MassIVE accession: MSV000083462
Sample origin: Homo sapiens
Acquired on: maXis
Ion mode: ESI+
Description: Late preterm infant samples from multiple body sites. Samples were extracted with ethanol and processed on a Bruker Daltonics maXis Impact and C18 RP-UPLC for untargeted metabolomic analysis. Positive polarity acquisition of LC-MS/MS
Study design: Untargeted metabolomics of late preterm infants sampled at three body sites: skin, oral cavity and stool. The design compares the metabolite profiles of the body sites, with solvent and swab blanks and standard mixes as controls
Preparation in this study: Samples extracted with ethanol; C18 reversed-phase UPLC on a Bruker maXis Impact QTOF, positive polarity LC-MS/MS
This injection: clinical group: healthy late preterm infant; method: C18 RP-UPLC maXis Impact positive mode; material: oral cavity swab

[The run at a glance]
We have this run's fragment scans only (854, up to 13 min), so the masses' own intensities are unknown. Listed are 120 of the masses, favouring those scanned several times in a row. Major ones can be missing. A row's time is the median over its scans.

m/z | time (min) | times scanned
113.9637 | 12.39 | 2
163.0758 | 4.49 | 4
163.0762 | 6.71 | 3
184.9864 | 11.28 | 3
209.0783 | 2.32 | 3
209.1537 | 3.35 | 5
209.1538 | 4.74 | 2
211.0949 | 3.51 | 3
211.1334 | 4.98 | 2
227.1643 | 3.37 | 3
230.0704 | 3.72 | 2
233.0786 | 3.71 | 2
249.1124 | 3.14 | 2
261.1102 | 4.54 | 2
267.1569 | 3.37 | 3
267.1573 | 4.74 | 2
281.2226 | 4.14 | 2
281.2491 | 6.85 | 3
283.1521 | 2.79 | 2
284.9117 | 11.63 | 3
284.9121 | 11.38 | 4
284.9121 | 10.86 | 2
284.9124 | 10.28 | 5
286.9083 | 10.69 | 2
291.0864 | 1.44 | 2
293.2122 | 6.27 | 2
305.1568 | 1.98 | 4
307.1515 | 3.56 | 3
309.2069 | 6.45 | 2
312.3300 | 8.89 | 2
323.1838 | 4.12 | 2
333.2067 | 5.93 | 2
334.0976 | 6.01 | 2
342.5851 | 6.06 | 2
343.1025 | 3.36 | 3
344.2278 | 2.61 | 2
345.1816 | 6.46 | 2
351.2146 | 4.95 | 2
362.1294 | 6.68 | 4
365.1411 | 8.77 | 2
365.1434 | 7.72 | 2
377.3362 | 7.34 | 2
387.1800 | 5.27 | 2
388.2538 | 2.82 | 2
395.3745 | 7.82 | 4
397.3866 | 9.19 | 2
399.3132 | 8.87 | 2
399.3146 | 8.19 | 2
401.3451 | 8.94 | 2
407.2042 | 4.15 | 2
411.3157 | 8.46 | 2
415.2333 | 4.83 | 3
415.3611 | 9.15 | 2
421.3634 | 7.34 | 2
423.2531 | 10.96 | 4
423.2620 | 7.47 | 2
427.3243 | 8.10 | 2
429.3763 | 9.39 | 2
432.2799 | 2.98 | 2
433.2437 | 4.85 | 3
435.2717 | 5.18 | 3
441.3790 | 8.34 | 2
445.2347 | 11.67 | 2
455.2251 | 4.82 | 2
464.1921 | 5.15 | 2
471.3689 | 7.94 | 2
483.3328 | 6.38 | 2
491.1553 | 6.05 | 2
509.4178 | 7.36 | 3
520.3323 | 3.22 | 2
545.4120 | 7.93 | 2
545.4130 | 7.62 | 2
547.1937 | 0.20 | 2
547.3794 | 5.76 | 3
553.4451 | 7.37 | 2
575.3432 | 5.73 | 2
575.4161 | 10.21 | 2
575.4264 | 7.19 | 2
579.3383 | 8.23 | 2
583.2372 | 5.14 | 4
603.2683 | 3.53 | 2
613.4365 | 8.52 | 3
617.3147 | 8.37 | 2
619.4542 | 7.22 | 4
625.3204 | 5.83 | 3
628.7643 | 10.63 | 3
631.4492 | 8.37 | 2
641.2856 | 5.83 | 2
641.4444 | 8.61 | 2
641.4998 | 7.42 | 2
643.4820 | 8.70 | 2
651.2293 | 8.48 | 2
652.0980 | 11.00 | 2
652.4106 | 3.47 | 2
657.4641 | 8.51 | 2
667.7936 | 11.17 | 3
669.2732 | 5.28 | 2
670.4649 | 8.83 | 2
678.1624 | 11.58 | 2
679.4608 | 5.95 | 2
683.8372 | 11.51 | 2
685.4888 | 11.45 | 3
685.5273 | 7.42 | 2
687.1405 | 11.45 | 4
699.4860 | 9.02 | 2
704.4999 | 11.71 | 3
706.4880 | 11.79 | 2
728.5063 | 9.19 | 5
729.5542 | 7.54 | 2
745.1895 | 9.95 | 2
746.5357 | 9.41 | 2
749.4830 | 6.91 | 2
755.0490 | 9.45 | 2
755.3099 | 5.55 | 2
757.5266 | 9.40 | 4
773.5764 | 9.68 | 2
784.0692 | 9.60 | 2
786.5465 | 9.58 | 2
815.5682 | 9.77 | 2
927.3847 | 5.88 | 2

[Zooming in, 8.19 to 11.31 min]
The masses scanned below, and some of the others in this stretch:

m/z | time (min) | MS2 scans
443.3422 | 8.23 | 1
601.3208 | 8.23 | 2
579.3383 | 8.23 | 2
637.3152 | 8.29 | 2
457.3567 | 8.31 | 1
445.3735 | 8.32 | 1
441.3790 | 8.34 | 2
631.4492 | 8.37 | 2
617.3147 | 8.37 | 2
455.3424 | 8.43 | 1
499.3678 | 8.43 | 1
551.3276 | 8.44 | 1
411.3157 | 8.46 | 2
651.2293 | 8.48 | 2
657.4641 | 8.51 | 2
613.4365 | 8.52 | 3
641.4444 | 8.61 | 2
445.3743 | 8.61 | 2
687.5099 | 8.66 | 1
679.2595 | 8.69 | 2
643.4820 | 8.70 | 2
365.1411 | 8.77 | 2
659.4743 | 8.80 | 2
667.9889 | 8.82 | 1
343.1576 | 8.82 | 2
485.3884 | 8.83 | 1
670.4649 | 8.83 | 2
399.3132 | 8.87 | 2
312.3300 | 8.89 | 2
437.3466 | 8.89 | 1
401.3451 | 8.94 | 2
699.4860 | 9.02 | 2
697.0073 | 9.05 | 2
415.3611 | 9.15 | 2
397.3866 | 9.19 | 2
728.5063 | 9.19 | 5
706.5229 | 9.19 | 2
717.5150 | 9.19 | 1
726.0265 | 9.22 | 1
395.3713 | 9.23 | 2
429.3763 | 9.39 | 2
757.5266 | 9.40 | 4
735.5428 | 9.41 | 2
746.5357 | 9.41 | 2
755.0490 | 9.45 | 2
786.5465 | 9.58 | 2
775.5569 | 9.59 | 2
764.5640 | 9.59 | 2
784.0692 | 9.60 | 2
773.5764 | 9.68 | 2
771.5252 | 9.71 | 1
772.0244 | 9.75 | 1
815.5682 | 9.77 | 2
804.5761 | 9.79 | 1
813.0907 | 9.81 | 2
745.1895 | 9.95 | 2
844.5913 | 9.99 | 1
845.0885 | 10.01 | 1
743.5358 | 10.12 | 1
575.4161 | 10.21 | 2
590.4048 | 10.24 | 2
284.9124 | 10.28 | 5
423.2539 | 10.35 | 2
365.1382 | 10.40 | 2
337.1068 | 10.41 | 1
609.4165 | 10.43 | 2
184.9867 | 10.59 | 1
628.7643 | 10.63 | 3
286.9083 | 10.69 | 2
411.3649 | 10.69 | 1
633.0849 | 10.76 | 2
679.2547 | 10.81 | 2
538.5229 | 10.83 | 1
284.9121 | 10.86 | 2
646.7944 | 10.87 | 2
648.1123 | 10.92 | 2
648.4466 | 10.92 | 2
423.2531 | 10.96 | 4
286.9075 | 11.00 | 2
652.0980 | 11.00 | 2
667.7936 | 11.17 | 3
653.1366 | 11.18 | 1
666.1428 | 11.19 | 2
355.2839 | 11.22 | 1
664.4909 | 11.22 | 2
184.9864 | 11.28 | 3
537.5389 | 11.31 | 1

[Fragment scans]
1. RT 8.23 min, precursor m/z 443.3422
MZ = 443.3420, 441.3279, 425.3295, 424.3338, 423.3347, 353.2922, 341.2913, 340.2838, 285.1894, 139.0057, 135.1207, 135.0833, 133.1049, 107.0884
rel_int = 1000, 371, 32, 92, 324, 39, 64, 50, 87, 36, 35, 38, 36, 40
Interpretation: Precursor loses HF to 423.3347. Formula: undetermined. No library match.

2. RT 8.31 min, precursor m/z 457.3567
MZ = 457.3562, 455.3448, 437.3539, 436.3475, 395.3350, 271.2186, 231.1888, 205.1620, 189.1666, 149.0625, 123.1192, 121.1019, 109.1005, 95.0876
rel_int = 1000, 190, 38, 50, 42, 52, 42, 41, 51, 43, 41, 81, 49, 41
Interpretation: Small ions: 121.1019 C9H13+. Formula: undetermined. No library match.

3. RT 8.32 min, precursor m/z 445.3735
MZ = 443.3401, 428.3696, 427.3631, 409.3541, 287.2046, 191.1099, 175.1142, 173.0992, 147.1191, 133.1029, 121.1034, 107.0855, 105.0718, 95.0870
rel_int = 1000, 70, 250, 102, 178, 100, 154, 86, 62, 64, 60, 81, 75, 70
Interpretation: Precursor loses H2O to 427.3631, 2 H2O to 409.3541. Small ions: 107.0855 C8H11+. Formula: undetermined. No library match.

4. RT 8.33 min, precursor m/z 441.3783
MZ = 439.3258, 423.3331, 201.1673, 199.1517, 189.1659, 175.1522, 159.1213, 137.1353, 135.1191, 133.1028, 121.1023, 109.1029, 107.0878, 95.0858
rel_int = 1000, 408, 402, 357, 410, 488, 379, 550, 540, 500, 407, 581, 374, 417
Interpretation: Small ions: 121.1023 C9H13+, 95.0858 C7H11+. Formula: undetermined. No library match.

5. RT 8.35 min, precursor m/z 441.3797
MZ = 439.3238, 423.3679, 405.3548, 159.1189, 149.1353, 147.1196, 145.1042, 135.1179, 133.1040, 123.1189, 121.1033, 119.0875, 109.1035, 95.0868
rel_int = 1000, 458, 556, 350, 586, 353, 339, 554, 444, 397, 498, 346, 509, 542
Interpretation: Precursor loses H2O to 423.3679. Small ions: 135.1179 C10H15+, 95.0868 C7H11+. Formula: undetermined. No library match.

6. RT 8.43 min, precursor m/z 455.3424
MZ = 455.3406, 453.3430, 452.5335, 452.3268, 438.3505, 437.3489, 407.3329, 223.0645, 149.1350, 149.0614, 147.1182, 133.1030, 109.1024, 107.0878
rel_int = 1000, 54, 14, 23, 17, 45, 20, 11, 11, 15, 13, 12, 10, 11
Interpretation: Small ions: 109.1024 C8H13+. Formula: undetermined. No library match.

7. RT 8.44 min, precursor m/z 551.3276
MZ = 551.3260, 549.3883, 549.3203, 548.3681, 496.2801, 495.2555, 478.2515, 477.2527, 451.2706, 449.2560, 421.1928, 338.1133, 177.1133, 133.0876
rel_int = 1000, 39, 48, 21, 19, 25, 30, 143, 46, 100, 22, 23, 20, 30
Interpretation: Ion C33H44FN2O4+, likely [M+H]+ of C33H43FN2O4; structure open. This scan alone may not settle the call.
Ranked candidates for C33H43FN2O4 [M+H]+: Cc1nc2c(cc(C3CCC(C)(C)CC3)n2C)c(-c2cc(F)c3c(c2C)CCCO3)c1C(OC(C)(C)C)C(=O)O, p=0.27 | not listed, p=0.73

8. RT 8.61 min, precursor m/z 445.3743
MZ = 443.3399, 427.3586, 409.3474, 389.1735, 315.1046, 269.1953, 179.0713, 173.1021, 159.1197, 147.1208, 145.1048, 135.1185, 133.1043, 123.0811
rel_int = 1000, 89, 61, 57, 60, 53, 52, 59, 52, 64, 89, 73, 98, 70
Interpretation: Small ions: 173.1021 C6H13N4O2+, 123.0811 C8H11O+. Formula: undetermined. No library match.

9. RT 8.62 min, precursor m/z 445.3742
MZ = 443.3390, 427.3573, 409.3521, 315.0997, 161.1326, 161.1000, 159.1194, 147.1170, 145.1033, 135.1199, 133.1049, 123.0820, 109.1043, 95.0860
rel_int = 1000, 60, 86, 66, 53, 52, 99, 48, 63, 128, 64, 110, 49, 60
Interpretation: Small ions: 161.1326 C12H17+, 95.0860 C7H11+. Formula: undetermined. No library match.

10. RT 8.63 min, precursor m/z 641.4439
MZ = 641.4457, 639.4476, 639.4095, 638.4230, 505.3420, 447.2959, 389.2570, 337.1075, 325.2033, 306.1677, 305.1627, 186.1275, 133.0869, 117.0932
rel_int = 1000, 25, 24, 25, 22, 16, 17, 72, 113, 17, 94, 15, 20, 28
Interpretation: Ion formula probably C39H61O7+. The call may need more than this one scan.

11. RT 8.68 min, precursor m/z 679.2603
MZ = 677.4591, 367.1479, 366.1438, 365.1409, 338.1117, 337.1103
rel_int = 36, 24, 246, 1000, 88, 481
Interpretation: Candidate ion formulas, none certain: C33H43O15+ 0.53. Top candidate: [M+H]+ of C33H42O15. Assuming C33H43O15+: fragments: 365.1409 C22H21O5+, 337.1103 C13H21O10+. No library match.

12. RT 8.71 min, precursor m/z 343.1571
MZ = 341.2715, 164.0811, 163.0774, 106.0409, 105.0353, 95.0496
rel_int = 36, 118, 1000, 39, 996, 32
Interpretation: Ion formula probably C20H23O5+. This scan alone may not settle the call. Much of the strong signal is not assigned to this ion.

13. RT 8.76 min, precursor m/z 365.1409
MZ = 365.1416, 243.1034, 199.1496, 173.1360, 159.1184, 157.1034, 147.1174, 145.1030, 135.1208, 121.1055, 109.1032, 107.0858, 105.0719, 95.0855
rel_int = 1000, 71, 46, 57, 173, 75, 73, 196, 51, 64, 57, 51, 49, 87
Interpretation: Small ions: 147.1174 C11H15+, 107.0858 C8H11+, 95.0855 C7H11+. Formula: undetermined. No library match.

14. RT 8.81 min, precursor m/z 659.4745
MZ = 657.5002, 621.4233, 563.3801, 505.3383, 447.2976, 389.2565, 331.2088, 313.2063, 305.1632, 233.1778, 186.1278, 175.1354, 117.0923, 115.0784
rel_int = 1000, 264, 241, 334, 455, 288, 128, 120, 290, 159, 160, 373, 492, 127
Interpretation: Formula: undetermined. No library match.

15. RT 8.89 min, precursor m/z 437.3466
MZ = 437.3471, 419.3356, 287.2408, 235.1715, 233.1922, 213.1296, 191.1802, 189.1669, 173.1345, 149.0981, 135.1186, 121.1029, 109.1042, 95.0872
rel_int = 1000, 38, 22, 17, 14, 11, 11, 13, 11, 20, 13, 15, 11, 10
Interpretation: Precursor loses H2O to 419.3356. Ion formula probably C23H49O7+. The call may need more than this one scan.

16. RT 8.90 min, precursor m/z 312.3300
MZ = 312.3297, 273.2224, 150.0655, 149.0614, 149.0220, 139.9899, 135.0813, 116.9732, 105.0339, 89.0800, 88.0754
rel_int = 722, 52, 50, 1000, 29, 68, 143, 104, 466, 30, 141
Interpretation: Small ions: 88.0754 C4H10NO+. Formula: undetermined. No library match.

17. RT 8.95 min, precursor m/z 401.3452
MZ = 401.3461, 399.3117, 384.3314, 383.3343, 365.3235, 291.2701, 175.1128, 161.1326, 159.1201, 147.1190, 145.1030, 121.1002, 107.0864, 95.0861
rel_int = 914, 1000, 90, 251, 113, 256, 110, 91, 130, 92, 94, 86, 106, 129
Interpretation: Precursor loses H2O to 383.3343, 2 H2O to 365.3235. Small ions: 161.1326 C12H17+, 107.0864 C8H11+, 95.0861 C7H11+. Formula: undetermined. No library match.

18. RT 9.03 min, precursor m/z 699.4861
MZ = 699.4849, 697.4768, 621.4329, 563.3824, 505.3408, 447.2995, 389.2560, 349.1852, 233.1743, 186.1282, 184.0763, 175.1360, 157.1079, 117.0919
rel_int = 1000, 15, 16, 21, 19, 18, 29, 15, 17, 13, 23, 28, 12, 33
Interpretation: Small ions: 117.0919 C6H13O2+. Formula: undetermined. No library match.

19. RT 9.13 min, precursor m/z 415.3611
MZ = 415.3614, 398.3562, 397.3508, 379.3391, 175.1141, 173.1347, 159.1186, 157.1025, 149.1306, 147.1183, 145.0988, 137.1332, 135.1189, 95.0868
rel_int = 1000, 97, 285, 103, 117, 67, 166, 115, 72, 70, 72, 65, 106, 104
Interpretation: Precursor loses H2O to 397.3508, 2 H2O to 379.3391. Small ions: 137.1332 C10H17+. Formula: undetermined. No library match.

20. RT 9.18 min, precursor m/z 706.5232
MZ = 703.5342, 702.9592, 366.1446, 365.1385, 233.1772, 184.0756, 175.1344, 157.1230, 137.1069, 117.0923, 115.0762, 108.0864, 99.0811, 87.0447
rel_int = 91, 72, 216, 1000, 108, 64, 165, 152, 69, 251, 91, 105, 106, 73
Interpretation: Small ions: 157.1230 C9H17O2+, 137.1069 C8H13N2+, 115.0762 C6H11O2+, 99.0811 C6H11O+, 87.0447 C4H7O2+. Formula: undetermined. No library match.

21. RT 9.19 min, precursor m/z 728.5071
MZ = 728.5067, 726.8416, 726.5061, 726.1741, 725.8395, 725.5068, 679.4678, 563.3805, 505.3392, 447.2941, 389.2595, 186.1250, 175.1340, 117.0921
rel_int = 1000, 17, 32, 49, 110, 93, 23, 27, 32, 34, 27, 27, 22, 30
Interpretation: Small ions: 117.0921 C6H13O2+. Formula: undetermined. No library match.

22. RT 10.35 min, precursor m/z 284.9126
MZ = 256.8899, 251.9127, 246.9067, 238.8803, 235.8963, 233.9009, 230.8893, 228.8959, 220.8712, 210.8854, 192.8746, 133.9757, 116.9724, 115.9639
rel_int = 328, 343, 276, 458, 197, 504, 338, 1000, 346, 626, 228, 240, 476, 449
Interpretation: Likely inorganic or metal-containing ion.

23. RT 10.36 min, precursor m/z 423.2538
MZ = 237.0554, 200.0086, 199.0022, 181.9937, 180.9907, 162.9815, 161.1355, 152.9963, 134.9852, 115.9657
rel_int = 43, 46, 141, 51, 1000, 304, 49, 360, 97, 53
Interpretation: Ion C20H40O7P+, likely [M+H]+ of C20H39O7P; structure open. This scan alone may not settle the call.
Ranked candidates for C20H39O7P [M+H]+: dibutyl 2-dibutoxyphosphorylbutanedioate, CCCCOC(=O)CC(C(=O)OCCCC)P(=O)(OCCCC)OCCCC, p=0.26 | (1,4-dioctoxy-1,4-dioxobutan-2-yl)phosphonic acid, CCCCCCCCOC(=O)CC(C(=O)OCCCCCCCC)P(=O)(O)O, p=0.10 | not listed, p=0.64

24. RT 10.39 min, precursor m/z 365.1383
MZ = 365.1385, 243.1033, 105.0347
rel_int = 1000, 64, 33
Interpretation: Ion formula probably C20H22NaO5+. This scan alone may not settle the call.

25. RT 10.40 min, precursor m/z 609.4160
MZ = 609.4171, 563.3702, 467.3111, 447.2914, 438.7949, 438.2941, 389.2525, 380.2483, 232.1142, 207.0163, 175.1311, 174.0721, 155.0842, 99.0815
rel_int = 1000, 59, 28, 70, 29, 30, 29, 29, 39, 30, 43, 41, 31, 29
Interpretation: Small ions: 99.0815 C6H11O+. Formula: undetermined. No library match.

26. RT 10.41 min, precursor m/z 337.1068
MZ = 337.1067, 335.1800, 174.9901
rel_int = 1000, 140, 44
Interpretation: Ion formula probably C18H18NaO5+. This scan alone may not settle the call.

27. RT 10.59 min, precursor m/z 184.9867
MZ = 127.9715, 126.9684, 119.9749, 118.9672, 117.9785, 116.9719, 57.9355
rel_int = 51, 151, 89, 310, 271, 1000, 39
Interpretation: Likely inorganic or metal-containing ion.

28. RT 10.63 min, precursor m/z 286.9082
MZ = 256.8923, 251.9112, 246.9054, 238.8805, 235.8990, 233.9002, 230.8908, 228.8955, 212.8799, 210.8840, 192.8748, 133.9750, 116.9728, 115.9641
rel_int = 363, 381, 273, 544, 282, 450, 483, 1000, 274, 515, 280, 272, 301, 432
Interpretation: Likely inorganic or metal-containing ion.

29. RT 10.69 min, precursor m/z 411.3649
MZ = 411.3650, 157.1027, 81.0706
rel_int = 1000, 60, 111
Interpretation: The ion is C29H47O+. Likely class: Steroids and steroid derivatives. This scan alone may not settle the call.
Ranked candidates for C29H46O [M+H]+: Stigmasta-3,5-dien-7-one, CCC(CCC(C)C1CCC2C3C(=O)C=C4C=CCCC4(C)C3CCC12C)C(C)C, p=0.13 | CCC(CCC(C)C1CCC2C3CC(=O)C4=CC=CCC4(C)C3CCC12C)C(C)C, p=0.04 | Stigmasta-4,6-dien-3-one, CCC(CCC(C)C1CCC2C3C=CC4=CC(=O)CCC4(C)C3CCC12C)C(C)C, p=0.03 | not listed, p=0.80

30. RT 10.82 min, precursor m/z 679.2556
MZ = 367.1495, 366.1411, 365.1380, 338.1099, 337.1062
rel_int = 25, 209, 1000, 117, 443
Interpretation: Candidate ion formulas, none certain: C28H43N2O17+ 0.13. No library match.

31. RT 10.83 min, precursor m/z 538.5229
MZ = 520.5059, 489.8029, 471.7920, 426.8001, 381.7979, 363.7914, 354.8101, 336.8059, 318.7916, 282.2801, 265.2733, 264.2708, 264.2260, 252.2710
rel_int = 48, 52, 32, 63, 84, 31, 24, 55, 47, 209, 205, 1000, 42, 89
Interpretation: Ion formula probably C34H68NO3+. This scan alone may not settle the call.

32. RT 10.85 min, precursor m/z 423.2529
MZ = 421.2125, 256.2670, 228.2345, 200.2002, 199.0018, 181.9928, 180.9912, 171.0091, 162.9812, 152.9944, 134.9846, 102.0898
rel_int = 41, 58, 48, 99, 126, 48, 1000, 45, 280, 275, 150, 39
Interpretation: The ion is C20H40O7P+. This scan alone may not settle the call.

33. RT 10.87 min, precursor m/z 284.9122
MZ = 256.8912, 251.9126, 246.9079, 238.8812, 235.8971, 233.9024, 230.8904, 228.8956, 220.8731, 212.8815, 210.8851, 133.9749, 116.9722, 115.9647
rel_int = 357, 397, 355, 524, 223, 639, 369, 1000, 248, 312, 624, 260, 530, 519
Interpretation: Likely inorganic or metal-containing ion.

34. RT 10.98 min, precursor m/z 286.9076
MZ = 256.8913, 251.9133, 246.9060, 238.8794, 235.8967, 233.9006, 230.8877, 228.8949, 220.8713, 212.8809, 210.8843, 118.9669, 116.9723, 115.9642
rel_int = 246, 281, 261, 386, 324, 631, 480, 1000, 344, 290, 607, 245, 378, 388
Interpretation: Likely inorganic or metal-containing ion.

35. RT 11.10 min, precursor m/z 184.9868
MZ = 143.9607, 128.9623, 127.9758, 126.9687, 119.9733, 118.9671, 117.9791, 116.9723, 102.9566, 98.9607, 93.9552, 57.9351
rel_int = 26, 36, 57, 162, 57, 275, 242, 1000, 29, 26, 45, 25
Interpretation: Likely inorganic or metal-containing ion.

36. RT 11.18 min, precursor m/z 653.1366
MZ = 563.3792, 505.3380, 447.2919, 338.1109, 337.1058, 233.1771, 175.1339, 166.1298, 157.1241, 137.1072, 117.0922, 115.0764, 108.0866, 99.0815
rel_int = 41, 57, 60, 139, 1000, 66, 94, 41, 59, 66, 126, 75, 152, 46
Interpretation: Small ions: 137.1072 C8H13N2+, 117.0922 C6H13O2+, 115.0764 C6H11O2+. Formula: undetermined. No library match.

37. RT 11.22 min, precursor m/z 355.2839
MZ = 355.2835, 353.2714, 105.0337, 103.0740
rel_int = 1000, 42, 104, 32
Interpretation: Ion formula probably C21H39O4+.

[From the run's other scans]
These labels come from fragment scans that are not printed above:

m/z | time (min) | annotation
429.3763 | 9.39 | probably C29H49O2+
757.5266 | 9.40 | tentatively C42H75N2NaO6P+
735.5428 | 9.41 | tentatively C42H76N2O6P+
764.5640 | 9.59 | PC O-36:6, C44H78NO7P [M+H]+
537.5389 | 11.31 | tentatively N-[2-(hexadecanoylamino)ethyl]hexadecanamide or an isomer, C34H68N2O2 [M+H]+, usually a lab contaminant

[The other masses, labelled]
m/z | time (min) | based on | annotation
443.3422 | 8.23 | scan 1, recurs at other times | unassigned (perhaps background, or a peak's tail)
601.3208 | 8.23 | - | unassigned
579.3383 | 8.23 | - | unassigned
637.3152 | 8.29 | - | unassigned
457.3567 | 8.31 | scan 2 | unassigned
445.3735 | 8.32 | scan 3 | unassigned
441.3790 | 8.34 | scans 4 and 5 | unassigned
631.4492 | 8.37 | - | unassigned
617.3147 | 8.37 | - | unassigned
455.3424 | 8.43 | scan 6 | unassigned
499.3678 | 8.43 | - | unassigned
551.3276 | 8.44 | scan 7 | probably C33H43FN2O4 [M+H]+
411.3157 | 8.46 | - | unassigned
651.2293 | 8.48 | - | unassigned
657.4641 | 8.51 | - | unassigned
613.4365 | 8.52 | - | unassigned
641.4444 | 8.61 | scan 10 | tentatively C39H61O7+
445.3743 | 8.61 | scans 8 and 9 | unassigned
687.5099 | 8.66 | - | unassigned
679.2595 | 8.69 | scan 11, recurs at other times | unassigned (perhaps background, or a peak's tail)
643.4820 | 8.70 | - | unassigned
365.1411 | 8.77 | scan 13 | unassigned
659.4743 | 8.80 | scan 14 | unassigned
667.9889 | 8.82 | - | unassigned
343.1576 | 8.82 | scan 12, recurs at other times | tentatively C20H23O5+ (the spectrum may be mixed) (perhaps background, or a peak's tail)
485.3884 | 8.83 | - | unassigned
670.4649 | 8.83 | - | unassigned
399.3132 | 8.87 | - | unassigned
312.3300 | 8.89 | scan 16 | unassigned
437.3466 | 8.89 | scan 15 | tentatively C23H49O7+
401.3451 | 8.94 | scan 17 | unassigned
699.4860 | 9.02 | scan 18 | unassigned
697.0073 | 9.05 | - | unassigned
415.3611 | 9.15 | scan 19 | unassigned
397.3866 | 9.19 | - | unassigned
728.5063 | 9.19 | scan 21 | unassigned
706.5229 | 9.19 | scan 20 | unassigned
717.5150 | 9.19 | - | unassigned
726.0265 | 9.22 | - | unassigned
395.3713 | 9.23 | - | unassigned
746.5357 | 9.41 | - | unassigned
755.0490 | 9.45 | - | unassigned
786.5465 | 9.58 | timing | probably [M+Na]+ of the molecule that gives 764.5640 (PC O-36:6)
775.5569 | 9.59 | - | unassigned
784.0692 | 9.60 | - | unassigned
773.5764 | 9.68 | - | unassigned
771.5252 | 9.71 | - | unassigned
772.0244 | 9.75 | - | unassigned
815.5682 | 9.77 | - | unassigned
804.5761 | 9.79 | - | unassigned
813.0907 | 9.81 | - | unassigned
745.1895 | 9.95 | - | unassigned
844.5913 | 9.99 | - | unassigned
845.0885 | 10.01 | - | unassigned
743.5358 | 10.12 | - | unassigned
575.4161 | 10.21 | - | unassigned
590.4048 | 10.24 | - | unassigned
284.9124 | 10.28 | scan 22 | probably an inorganic or metal-containing ion
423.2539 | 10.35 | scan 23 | probably C20H39O7P [M+H]+
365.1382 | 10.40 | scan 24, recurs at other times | tentatively C20H22NaO5+ (perhaps background, or a peak's tail)
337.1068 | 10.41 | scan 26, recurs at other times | tentatively C18H18NaO5+ (perhaps background, or a peak's tail)
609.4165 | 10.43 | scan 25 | unassigned
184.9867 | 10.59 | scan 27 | probably an inorganic or metal-containing ion
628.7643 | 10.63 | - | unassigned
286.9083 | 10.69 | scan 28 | probably an inorganic or metal-containing ion
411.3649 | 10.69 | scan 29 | probably C29H47O+
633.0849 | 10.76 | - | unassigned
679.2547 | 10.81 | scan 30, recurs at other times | unassigned (perhaps background, or a peak's tail)
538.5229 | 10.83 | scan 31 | tentatively C34H68NO3+
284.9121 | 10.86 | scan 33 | probably an inorganic or metal-containing ion
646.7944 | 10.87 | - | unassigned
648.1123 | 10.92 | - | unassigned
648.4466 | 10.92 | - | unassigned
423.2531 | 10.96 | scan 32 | probably C20H40O7P+
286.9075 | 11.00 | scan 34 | probably an inorganic or metal-containing ion
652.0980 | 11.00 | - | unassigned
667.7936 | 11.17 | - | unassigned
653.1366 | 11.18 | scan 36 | unassigned
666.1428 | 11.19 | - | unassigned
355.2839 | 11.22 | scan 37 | tentatively C21H39O4+
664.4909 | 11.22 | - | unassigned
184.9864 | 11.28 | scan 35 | probably an inorganic or metal-containing ion

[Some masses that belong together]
- At 9.59 min, 2 masses probably come from one molecule, PC O-36:6 (C44H78NO7P): 764.5640 [M+H]+ and 786.5465 [M+Na]+.